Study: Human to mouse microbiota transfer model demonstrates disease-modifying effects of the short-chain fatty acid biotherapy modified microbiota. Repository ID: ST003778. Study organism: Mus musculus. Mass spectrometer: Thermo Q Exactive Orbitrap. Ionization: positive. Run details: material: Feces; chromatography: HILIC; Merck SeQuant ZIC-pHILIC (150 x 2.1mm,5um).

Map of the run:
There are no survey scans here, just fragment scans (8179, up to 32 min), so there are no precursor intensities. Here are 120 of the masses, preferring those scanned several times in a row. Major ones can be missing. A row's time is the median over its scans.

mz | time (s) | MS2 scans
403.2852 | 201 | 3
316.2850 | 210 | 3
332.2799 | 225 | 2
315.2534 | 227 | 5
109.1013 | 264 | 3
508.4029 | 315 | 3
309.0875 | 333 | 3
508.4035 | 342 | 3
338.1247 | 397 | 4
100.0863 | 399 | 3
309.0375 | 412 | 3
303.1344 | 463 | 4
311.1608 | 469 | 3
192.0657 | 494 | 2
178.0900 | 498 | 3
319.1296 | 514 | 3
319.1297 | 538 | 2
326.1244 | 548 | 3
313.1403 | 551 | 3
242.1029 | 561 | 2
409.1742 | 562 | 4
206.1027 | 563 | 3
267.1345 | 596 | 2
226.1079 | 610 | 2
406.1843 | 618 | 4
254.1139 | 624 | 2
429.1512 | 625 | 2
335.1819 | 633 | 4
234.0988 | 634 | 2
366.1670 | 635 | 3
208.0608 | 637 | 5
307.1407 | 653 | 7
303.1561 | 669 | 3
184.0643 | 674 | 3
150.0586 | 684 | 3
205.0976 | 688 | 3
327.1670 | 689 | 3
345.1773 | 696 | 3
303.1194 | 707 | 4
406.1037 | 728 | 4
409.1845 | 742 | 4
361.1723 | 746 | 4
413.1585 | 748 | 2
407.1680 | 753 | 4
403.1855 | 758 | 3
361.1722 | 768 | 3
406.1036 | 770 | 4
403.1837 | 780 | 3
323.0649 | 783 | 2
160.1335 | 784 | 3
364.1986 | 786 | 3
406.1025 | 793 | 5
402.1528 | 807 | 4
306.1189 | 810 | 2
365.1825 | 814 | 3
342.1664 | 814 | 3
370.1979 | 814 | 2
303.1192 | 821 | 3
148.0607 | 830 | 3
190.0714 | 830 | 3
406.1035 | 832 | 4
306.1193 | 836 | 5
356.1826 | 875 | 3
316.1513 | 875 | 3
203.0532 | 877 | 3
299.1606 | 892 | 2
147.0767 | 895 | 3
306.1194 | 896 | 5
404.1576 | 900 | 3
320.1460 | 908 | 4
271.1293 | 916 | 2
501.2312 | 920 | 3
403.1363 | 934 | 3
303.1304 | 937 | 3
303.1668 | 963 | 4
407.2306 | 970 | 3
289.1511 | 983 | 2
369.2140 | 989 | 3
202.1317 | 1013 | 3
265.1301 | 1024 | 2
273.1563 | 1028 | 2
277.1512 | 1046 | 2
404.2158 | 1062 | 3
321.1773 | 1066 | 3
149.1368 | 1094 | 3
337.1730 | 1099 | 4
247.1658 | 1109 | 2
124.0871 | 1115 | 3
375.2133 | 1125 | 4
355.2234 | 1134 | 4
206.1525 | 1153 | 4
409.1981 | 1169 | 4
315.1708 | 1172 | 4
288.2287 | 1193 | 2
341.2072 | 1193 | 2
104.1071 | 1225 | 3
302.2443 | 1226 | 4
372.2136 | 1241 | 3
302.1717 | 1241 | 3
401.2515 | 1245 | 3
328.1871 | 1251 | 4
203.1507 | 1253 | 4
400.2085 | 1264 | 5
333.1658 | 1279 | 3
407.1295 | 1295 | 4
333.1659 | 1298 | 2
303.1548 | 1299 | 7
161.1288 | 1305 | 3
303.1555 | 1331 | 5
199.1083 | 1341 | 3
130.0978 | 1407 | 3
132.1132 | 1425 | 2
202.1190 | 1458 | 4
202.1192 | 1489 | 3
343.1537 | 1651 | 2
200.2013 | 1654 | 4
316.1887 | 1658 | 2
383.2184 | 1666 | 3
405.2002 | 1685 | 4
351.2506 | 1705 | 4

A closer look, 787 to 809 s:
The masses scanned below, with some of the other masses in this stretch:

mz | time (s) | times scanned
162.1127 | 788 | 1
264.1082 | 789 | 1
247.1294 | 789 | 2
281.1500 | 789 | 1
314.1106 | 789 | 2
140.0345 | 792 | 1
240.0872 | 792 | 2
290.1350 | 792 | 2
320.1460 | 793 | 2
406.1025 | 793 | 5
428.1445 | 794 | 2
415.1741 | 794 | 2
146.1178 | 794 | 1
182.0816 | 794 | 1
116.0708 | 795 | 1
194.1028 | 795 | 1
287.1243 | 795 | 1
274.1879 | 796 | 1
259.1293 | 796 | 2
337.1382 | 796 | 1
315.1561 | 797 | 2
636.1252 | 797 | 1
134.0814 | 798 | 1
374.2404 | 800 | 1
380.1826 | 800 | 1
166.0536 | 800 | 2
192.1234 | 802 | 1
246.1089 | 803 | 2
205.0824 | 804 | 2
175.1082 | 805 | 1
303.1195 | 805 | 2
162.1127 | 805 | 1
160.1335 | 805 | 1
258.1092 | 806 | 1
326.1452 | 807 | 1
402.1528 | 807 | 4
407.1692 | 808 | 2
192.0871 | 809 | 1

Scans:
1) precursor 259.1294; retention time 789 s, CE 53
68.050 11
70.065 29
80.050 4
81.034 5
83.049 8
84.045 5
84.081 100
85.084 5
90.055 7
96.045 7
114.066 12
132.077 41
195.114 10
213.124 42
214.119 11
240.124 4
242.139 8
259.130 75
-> Best ion formula, uncertain: C11H19N2O5+.
Peak assignments: 259.130: C11H19N2O5+ precursor | 213.124: C10H17N2O3+ (CH2O2 lost) | 195.114: C10H15N2O2+ (CH2O2 + H2O lost) | 96.045: C5H6NO+ (C6H13NO4 lost) | 90.055: C3H8NO2+ (C8H11NO3 lost) | 84.081: C5H10N+ (C6H9NO5 lost) | 84.045: C4H6NO+ (C7H13NO4 lost) | 83.049: C5H7O+ (C6H12N2O4 lost) | 81.034: C5H5O+ (C6H14N2O4 lost) | 80.050: C5H6N+ (C6H13NO5 lost) | 70.065: C4H8N+ (C7H11NO5 lost) | 68.050: C4H6N+ (C7H13NO5 lost)

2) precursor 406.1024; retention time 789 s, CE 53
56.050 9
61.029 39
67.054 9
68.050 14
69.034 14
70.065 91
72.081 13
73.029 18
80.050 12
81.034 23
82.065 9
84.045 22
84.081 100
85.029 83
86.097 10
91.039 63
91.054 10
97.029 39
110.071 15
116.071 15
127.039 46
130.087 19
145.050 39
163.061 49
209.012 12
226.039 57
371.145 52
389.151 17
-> Losses from the precursor: C6H12O6 to 226.039. Small ions: 163.061 C6H11O5+, 145.050 C6H9O4+, 130.087 C6H12NO2+, 127.039 C6H7O3+, 116.071 C5H10NO2+, 110.071 C5H8N3+, 97.029 C5H5O2+, 91.054 C7H7+, 91.039 C3H7O3+, 86.097 C5H12N+, 85.029 C4H5O2+, 84.081 C5H10N+, 84.045 C4H6NO+, 82.065 C5H8N+, 81.034 C5H5O+, 80.050 C5H6N+, 73.029 C3H5O2+, 72.081 C4H10N+, 70.065 C4H8N+, 69.034 C4H5O+, 68.050 C4H6N+, 67.054 C5H7+, 61.029 C2H5O2+, 56.050 C3H6N+. Commonly read as 163.061 (hexose oxonium), 110.071 (histidine immonium), 84.081 (lysine or pipecolate immonium), though other structures fit. Ranked ion formulas (unconfirmed): C12H24NO12S+, score 0.34. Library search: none.

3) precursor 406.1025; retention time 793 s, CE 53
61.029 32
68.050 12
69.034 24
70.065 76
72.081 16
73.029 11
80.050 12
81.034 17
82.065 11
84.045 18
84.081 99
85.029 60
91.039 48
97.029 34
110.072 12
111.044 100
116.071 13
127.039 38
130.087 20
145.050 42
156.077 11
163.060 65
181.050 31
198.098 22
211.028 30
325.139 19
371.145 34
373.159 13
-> Small ions: 163.060 C6H11O5+, 156.077 C6H10N3O2+, 145.050 C6H9O4+, 130.087 C6H12NO2+, 127.039 C6H7O3+, 116.071 C5H10NO2+, 111.044 C6H7O2+, 110.072 C5H8N3+, 97.029 C5H5O2+, 91.039 C3H7O3+, 85.029 C4H5O2+, 84.081 C5H10N+, 84.045 C4H6NO+, 82.065 C5H8N+, 81.034 C5H5O+, 80.050 C5H6N+, 73.029 C3H5O2+, 72.081 C4H10N+, 70.065 C4H8N+, 69.034 C4H5O+, 68.050 C4H6N+, 61.029 C2H5O2+. Commonly read as 163.060 (hexose oxonium), 84.081 (lysine or pipecolate immonium), 84.045 (glutamate or glutamine fragment), though other structures fit. Ranked ion formulas (unconfirmed): C12H24NO12S+, score 0.19; C14H21N3O9P+, score 0.09. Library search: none.

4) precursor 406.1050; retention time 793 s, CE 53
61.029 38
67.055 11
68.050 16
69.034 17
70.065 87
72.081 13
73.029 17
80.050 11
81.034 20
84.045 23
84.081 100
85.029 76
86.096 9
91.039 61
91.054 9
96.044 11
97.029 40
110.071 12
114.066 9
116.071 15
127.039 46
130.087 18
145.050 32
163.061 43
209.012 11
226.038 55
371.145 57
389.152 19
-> Small ions: 163.061 C6H11O5+, 145.050 C6H9O4+, 130.087 C6H12NO2+, 127.039 C6H7O3+, 116.071 C5H10NO2+, 114.066 C4H8N3O+, 110.071 C5H8N3+, 97.029 C5H5O2+, 96.044 C5H6NO+, 91.054 C7H7+, 91.039 C3H7O3+, 86.096 C5H12N+, 85.029 C4H5O2+, 84.081 C5H10N+, 84.045 C4H6NO+, 81.034 C5H5O+, 80.050 C5H6N+, 73.029 C3H5O2+, 72.081 C4H10N+, 70.065 C4H8N+, 69.034 C4H5O+, 68.050 C4H6N+, 67.055 C5H7+, 61.029 C2H5O2+. Commonly read as 163.061 (hexose oxonium), 84.081 (lysine or pipecolate immonium), 84.045 (glutamate or glutamine fragment), though other structures fit. Ranked ion formulas (unconfirmed): C21H16N3O6+, score 0.14. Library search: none.

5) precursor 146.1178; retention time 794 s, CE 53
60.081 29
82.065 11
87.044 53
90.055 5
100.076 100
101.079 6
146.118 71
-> The ion is C7H16NO2+.
Peak assignments: 146.118: C7H16NO2+ precursor | 100.076: C5H10NO+ (C2H6O lost) | 90.055: C3H8NO2+ (C4H8 lost) | 87.044: C4H7O2+ (C3H9N lost) | 82.065: C5H8N+ | 60.081: C3H10N+ (C4H6O2 lost)

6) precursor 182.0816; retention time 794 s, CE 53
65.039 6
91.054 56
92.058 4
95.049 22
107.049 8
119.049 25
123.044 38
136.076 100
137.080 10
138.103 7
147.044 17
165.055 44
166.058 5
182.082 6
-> Putatively Tyrosine (C9H11NO3, [M+H]+): NC(Cc1ccc(O)cc1)C(=O)O.
Peak assignments: 182.082: C9H12NO3+ precursor | 165.055: C9H9O3+ (NH3 lost) | 147.044: C9H7O2+ (H2O + NH3 lost) | 136.076: C8H10NO+ (CH2O2 lost) | 123.044: C7H7O2+ (C2H5NO lost) | 119.049: C8H7O+ (CH5NO2 lost) | 107.049: C7H7O+ (C2H5NO2 lost) | 95.049: C6H7O+ (C3H5NO2 lost) | 91.054: C7H7+ (C2H5NO3 lost) | 65.039: C5H5+ (C4H7NO3 lost)

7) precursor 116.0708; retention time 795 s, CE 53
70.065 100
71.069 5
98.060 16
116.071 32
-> The ion is C5H10NO2+. Possibly formed in the source.
Peak assignments: 116.071: C5H10NO2+ precursor | 98.060: C5H8NO+ (H2O lost) | 70.065: C4H8N+ (CH2O2 lost)

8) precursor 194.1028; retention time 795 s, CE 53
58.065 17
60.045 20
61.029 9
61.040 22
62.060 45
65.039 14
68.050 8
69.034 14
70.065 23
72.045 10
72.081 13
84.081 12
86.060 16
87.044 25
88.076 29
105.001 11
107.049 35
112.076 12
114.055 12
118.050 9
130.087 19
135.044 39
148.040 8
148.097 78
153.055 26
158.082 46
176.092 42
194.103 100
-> Likely formula C7H15NO5 ([M+H]+, ion C7H16NO5+).
Ranked candidates for C7H15NO5 [M+H]+: CC(O)C(NC(C)C(O)O)C(=O)O: 0.11 | 2-[bis(2-hydroxyethyl)amino]-3-hydroxypropanoic acid, O=C(O)C(CO)N(CCO)CCO: 0.10 | O=C(O)C(CC(O)CO)NCCO (in silico): 0.06 | CC(NCC(O)C(O)CO)C(=O)O: 0.04 | not listed: 0.69
Peak assignments: 194.103: C7H16NO5+ precursor | 176.092: C7H14NO4+ (H2O lost) | 158.082: C7H12NO3+ (2 H2O lost) | 148.097: C6H14NO3+ (CH2O2 lost) | 130.087: C6H12NO2+ (CH2O2 + H2O lost) | 118.050: C4H8NO3+ (C3H8O2 lost) | 114.055: C5H8NO2+ | 112.076: C6H10NO+ | 88.076: C4H10NO+ (C3H6O4 lost) | 87.044: C4H7O2+ (C3H9NO3 lost) | 86.060: C4H8NO+ (C3H8O4 lost) | 84.081: C5H10N+ (C2H6O5 lost) | 72.081: C4H10N+ (C3H6O5 lost) | 72.045: C3H6NO+ (C4H10O4 lost) | 70.065: C4H8N+ (C3H8O5 lost) | 69.034: C4H5O+ | 68.050: C4H6N+ | 65.039: C5H5+ | 62.060: C2H8NO+ (C5H8O4 lost) | 61.029: C2H5O2+ (C5H11NO3 lost) | 60.045: C2H6NO+ (C5H10O4 lost) | 58.065: C3H8N+ (C4H8O5 lost)

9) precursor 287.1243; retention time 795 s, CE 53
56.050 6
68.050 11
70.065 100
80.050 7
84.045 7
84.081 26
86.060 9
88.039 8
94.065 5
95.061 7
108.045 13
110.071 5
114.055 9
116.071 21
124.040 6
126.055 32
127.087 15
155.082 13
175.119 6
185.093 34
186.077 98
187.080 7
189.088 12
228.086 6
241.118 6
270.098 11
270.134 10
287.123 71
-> The ion is C12H19N2O6+.
Peak assignments: 287.123: C12H19N2O6+ precursor | 270.098: C12H16NO6+ (NH3 lost) | 241.118: C11H17N2O4+ (CH2O2 lost) | 228.086: C10H14NO5+ (C2H5NO lost) | 189.088: C7H13N2O4+ (C5H6O2 lost) | 186.077: C8H12NO4+ (C4H7NO2 lost) | 185.093: C8H13N2O3+ (C4H6O3 lost) | 155.082: C7H11N2O2+ (C5H8O4 lost) | 127.087: C6H11N2O+ (C6H8O5 lost) | 126.055: C6H8NO2+ (C6H11NO4 lost) | 124.040: C6H6NO2+ (C6H13NO4 lost) | 116.071: C5H10NO2+ (C7H9NO4 lost) | 114.055: C5H8NO2+ (C7H11NO4 lost) | 108.045: C6H6NO+ (C6H13NO5 lost) | 95.061: C5H7N2+ (C7H12O6 lost) | 94.065: C6H8N+ (C6H11NO6 lost) | 88.039: C3H6NO2+ (C9H13NO4 lost) | 86.060: C4H8NO+ | 84.081: C5H10N+ | 84.045: C4H6NO+ | 80.050: C5H6N+ | 70.065: C4H8N+ | 68.050: C4H6N+ | 56.050: C3H6N+

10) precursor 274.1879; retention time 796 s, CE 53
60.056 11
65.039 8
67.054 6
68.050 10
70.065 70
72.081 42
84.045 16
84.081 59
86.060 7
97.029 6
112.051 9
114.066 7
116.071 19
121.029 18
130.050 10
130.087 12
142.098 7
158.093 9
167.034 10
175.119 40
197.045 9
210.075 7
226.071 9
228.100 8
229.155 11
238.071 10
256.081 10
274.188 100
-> Likely formula C11H23N5O3 ([M+H]+, ion C11H24N5O3+). Likely class: Carboxylic acids and derivatives.
Peak assignments: 274.188: C11H24N5O3+ precursor | 175.119: C6H15N4O2+ (C5H9NO lost) | 158.093: C6H12N3O2+ (C5H12N2O lost) | 142.098: C6H12N3O+ (C5H12N2O2 lost) | 130.087: C6H12NO2+ (C5H12N4O lost) | 130.050: C5H8NO3+ (C6H16N4 lost) | 121.029: C7H5O2+ | 116.071: C5H10NO2+ (C6H14N4O lost) | 114.066: C4H8N3O+ (C7H16N2O2 lost) | 112.051: C4H6N3O+ (C7H18N2O2 lost) | 97.029: C5H5O2+ (C6H19N5O lost) | 86.060: C4H8NO+ (C7H16N4O2 lost) | 84.081: C5H10N+ (C6H14N4O3 lost) | 84.045: C4H6NO+ (C7H18N4O2 lost) | 72.081: C4H10N+ | 70.065: C4H8N+ | 68.050: C4H6N+ | 67.054: C5H7+ | 65.039: C5H5+

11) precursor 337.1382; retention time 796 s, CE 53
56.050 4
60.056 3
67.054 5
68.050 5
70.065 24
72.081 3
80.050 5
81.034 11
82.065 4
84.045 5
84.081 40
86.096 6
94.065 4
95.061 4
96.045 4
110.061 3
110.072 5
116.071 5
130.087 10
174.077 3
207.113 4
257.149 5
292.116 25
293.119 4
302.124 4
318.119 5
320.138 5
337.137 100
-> Losses from the precursor: CH3NO to 292.116. Small ions: 130.087 C6H12NO2+, 116.071 C5H10NO2+, 110.072 C5H8N3+, 110.061 C6H8NO+, 96.045 C5H6NO+, 95.061 C5H7N2+, 94.065 C6H8N+, 86.096 C5H12N+, 84.081 C5H10N+, 84.045 C4H6NO+, 82.065 C5H8N+, 81.034 C5H5O+, 80.050 C5H6N+, 72.081 C4H10N+, 70.065 C4H8N+, 68.050 C4H6N+, 67.054 C5H7+, 56.050 C3H6N+. Commonly read as 84.081 (lysine or pipecolate immonium), 70.065 (proline immonium), though other structures fit. No confident formula. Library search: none.

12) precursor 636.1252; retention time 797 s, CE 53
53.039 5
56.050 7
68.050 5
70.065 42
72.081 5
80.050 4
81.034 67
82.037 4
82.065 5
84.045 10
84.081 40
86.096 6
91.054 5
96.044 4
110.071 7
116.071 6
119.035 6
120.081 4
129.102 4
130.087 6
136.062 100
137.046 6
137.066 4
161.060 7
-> Small ions: 137.046 C5H5N4O+, 136.062 C5H6N5+, 130.087 C6H12NO2+, 119.035 C5H3N4+, 116.071 C5H10NO2+, 110.071 C5H8N3+, 86.096 C5H12N+, 84.081 C5H10N+, 84.045 C4H6NO+, 81.034 C5H5O+, 70.065 C4H8N+, 68.050 C4H6N+, 56.050 C3H6N+, 53.039 C4H5+. Commonly read as 136.062 (protonated adenine), 84.081 (lysine or pipecolate immonium), 70.065 (proline immonium), though other structures fit. No confident formula. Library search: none.

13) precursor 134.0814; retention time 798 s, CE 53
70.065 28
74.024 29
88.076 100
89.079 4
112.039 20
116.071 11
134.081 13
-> The ion is C5H12NO3+.
Peak assignments: 134.081: C5H12NO3+ precursor | 116.071: C5H10NO2+ (H2O lost) | 88.076: C4H10NO+ (CH2O2 lost) | 74.024: C2H4NO2+ (C3H8O lost) | 70.065: C4H8N+ (CH2O2 + H2O lost)

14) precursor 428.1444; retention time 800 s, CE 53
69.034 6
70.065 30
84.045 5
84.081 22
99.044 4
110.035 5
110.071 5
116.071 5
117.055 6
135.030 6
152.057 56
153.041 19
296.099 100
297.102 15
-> Small ions: 135.030 C5H3N4O+, 117.055 C5H9O3+, 116.071 C5H10NO2+, 110.071 C5H8N3+, 110.035 C4H4N3O+, 84.081 C5H10N+, 70.065 C4H8N+, 69.034 C4H5O+. Commonly read as 84.081 (lysine or pipecolate immonium), 70.065 (proline immonium), though other structures fit. No confident formula. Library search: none.

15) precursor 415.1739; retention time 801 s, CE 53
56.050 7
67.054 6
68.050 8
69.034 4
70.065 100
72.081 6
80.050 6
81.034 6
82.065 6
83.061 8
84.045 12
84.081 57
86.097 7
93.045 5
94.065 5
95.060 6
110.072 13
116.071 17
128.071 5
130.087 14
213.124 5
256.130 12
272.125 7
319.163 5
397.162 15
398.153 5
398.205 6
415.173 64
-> Small ions: 130.087 C6H12NO2+, 116.071 C5H10NO2+, 110.072 C5H8N3+, 95.060 C5H7N2+, 86.097 C5H12N+, 84.081 C5H10N+, 84.045 C4H6NO+, 83.061 C4H7N2+, 82.065 C5H8N+, 81.034 C5H5O+, 80.050 C5H6N+, 72.081 C4H10N+, 70.065 C4H8N+, 68.050 C4H6N+, 67.054 C5H7+, 56.050 C3H6N+. Commonly read as 84.081 (lysine or pipecolate immonium), 70.065 (proline immonium), though other structures fit. Ranked ion formulas (unconfirmed): C19H23N6O5+, score 0.19. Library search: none. The spectrum may be mixed.

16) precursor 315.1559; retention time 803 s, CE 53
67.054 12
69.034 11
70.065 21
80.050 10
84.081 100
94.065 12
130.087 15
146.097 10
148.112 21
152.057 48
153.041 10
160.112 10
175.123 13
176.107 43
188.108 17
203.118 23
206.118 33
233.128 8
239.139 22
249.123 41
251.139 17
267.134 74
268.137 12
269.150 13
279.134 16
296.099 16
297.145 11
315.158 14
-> Likely formula C14H22N2O6 ([M+H]+, ion C14H23N2O6+).
Ranked candidates for C14H22N2O6 [M+H]+: NC(CCCCn1ccc(C(O)C(O)CO)c1C=O)C(=O)O: 0.11 | not listed: 0.89
Peak assignments: 315.158: C14H23N2O6+ precursor | 297.145: C14H21N2O5+ (H2O lost) | 279.134: C14H19N2O4+ (2 H2O lost) | 269.150: C13H21N2O4+ (CH2O2 lost) | 267.134: C13H19N2O4+ (CH4O2 lost) | 251.139: C13H19N2O3+ (CH2O2 + H2O lost) | 249.123: C13H17N2O3+ | 239.139: C12H19N2O3+ (C2H4O3 lost) | 233.128: C13H17N2O2+ | 206.118: C12H16NO2+ (C2H7NO4 lost) | 203.118: C12H15N2O+ | 188.108: C12H14NO+ | 176.107: C11H14NO+ (C3H9NO5 lost) | 175.123: C11H15N2+ (C3H8O6 lost) | 160.112: C11H14N+ (C3H9NO6 lost) | 148.112: C10H14N+ (C4H9NO6 lost) | 146.097: C10H12N+ (C4H11NO6 lost) | 130.087: C6H12NO2+ (C8H11NO4 lost) | 94.065: C6H8N+ | 84.081: C5H10N+ | 80.050: C5H6N+ | 70.065: C4H8N+ | 69.034: C4H5O+ | 67.054: C5H7+

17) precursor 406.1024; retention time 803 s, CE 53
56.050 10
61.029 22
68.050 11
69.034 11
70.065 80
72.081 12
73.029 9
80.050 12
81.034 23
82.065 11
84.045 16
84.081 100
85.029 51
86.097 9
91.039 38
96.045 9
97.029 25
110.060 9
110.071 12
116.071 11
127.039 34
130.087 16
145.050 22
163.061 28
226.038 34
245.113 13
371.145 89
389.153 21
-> Losses from the precursor: C6H12O6 to 226.038. Small ions: 163.061 C6H11O5+, 145.050 C6H9O4+, 130.087 C6H12NO2+, 127.039 C6H7O3+, 116.071 C5H10NO2+, 110.071 C5H8N3+, 110.060 C6H8NO+, 97.029 C5H5O2+, 96.045 C5H6NO+, 91.039 C3H7O3+, 86.097 C5H12N+, 85.029 C4H5O2+, 84.081 C5H10N+, 84.045 C4H6NO+, 82.065 C5H8N+, 81.034 C5H5O+, 80.050 C5H6N+, 73.029 C3H5O2+, 72.081 C4H10N+, 70.065 C4H8N+, 69.034 C4H5O+, 68.050 C4H6N+, 61.029 C2H5O2+, 56.050 C3H6N+. Commonly read as 163.061 (hexose oxonium), 84.081 (lysine or pipecolate immonium), 84.045 (glutamate or glutamine fragment), though other structures fit. No confident formula. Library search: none.

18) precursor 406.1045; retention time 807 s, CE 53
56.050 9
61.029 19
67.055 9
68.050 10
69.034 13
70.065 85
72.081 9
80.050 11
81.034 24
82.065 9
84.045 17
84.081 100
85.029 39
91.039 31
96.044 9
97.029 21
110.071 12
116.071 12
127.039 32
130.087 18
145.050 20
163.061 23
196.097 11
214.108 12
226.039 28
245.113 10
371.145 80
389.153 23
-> Small ions: 163.061 C6H11O5+, 145.050 C6H9O4+, 130.087 C6H12NO2+, 127.039 C6H7O3+, 116.071 C5H10NO2+, 110.071 C5H8N3+, 97.029 C5H5O2+, 96.044 C5H6NO+, 91.039 C3H7O3+, 85.029 C4H5O2+, 84.081 C5H10N+, 84.045 C4H6NO+, 82.065 C5H8N+, 81.034 C5H5O+, 80.050 C5H6N+, 72.081 C4H10N+, 70.065 C4H8N+, 69.034 C4H5O+, 68.050 C4H6N+, 67.055 C5H7+, 61.029 C2H5O2+, 56.050 C3H6N+. Commonly read as 163.061 (hexose oxonium), 84.081 (lysine or pipecolate immonium), 84.045 (glutamate or glutamine fragment), though other structures fit. No confident formula. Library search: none.

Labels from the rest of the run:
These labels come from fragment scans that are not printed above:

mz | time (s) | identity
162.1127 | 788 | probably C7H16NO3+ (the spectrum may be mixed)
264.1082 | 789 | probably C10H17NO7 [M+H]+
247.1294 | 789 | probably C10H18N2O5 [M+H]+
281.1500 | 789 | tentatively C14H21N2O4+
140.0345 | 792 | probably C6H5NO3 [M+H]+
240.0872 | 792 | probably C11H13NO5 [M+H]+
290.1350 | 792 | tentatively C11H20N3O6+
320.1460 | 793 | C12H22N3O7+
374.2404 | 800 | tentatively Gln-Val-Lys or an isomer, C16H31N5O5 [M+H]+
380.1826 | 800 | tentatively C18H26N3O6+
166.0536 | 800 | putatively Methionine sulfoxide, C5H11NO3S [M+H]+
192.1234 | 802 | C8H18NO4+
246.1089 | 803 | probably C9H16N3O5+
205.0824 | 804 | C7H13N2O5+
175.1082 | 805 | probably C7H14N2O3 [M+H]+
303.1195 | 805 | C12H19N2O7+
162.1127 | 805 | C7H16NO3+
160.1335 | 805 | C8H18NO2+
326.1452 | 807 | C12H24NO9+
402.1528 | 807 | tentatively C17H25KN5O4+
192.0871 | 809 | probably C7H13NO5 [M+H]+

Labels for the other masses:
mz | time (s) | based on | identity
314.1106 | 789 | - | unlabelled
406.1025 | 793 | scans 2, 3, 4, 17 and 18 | unlabelled
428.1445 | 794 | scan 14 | unlabelled
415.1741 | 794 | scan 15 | unlabelled
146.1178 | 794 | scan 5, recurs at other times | C7H16NO2+ (perhaps background, or a peak's tail)
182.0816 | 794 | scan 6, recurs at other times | putatively Tyrosine, C9H11NO3 [M+H]+ (perhaps background, or a peak's tail)
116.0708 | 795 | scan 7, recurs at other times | C5H10NO2+ (perhaps background, or a peak's tail)
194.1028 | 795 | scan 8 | probably C7H15NO5 [M+H]+
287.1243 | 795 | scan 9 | C12H19N2O6+
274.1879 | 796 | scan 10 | probably C11H23N5O3 [M+H]+
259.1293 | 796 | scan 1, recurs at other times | tentatively C11H19N2O5+ (perhaps background, or a peak's tail)
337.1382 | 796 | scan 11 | unlabelled
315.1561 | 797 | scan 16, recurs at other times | probably C14H22N2O6 [M+H]+ (perhaps background, or a peak's tail)
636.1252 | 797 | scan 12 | unlabelled
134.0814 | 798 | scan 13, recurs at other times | C5H12NO3+ (perhaps background, or a peak's tail)
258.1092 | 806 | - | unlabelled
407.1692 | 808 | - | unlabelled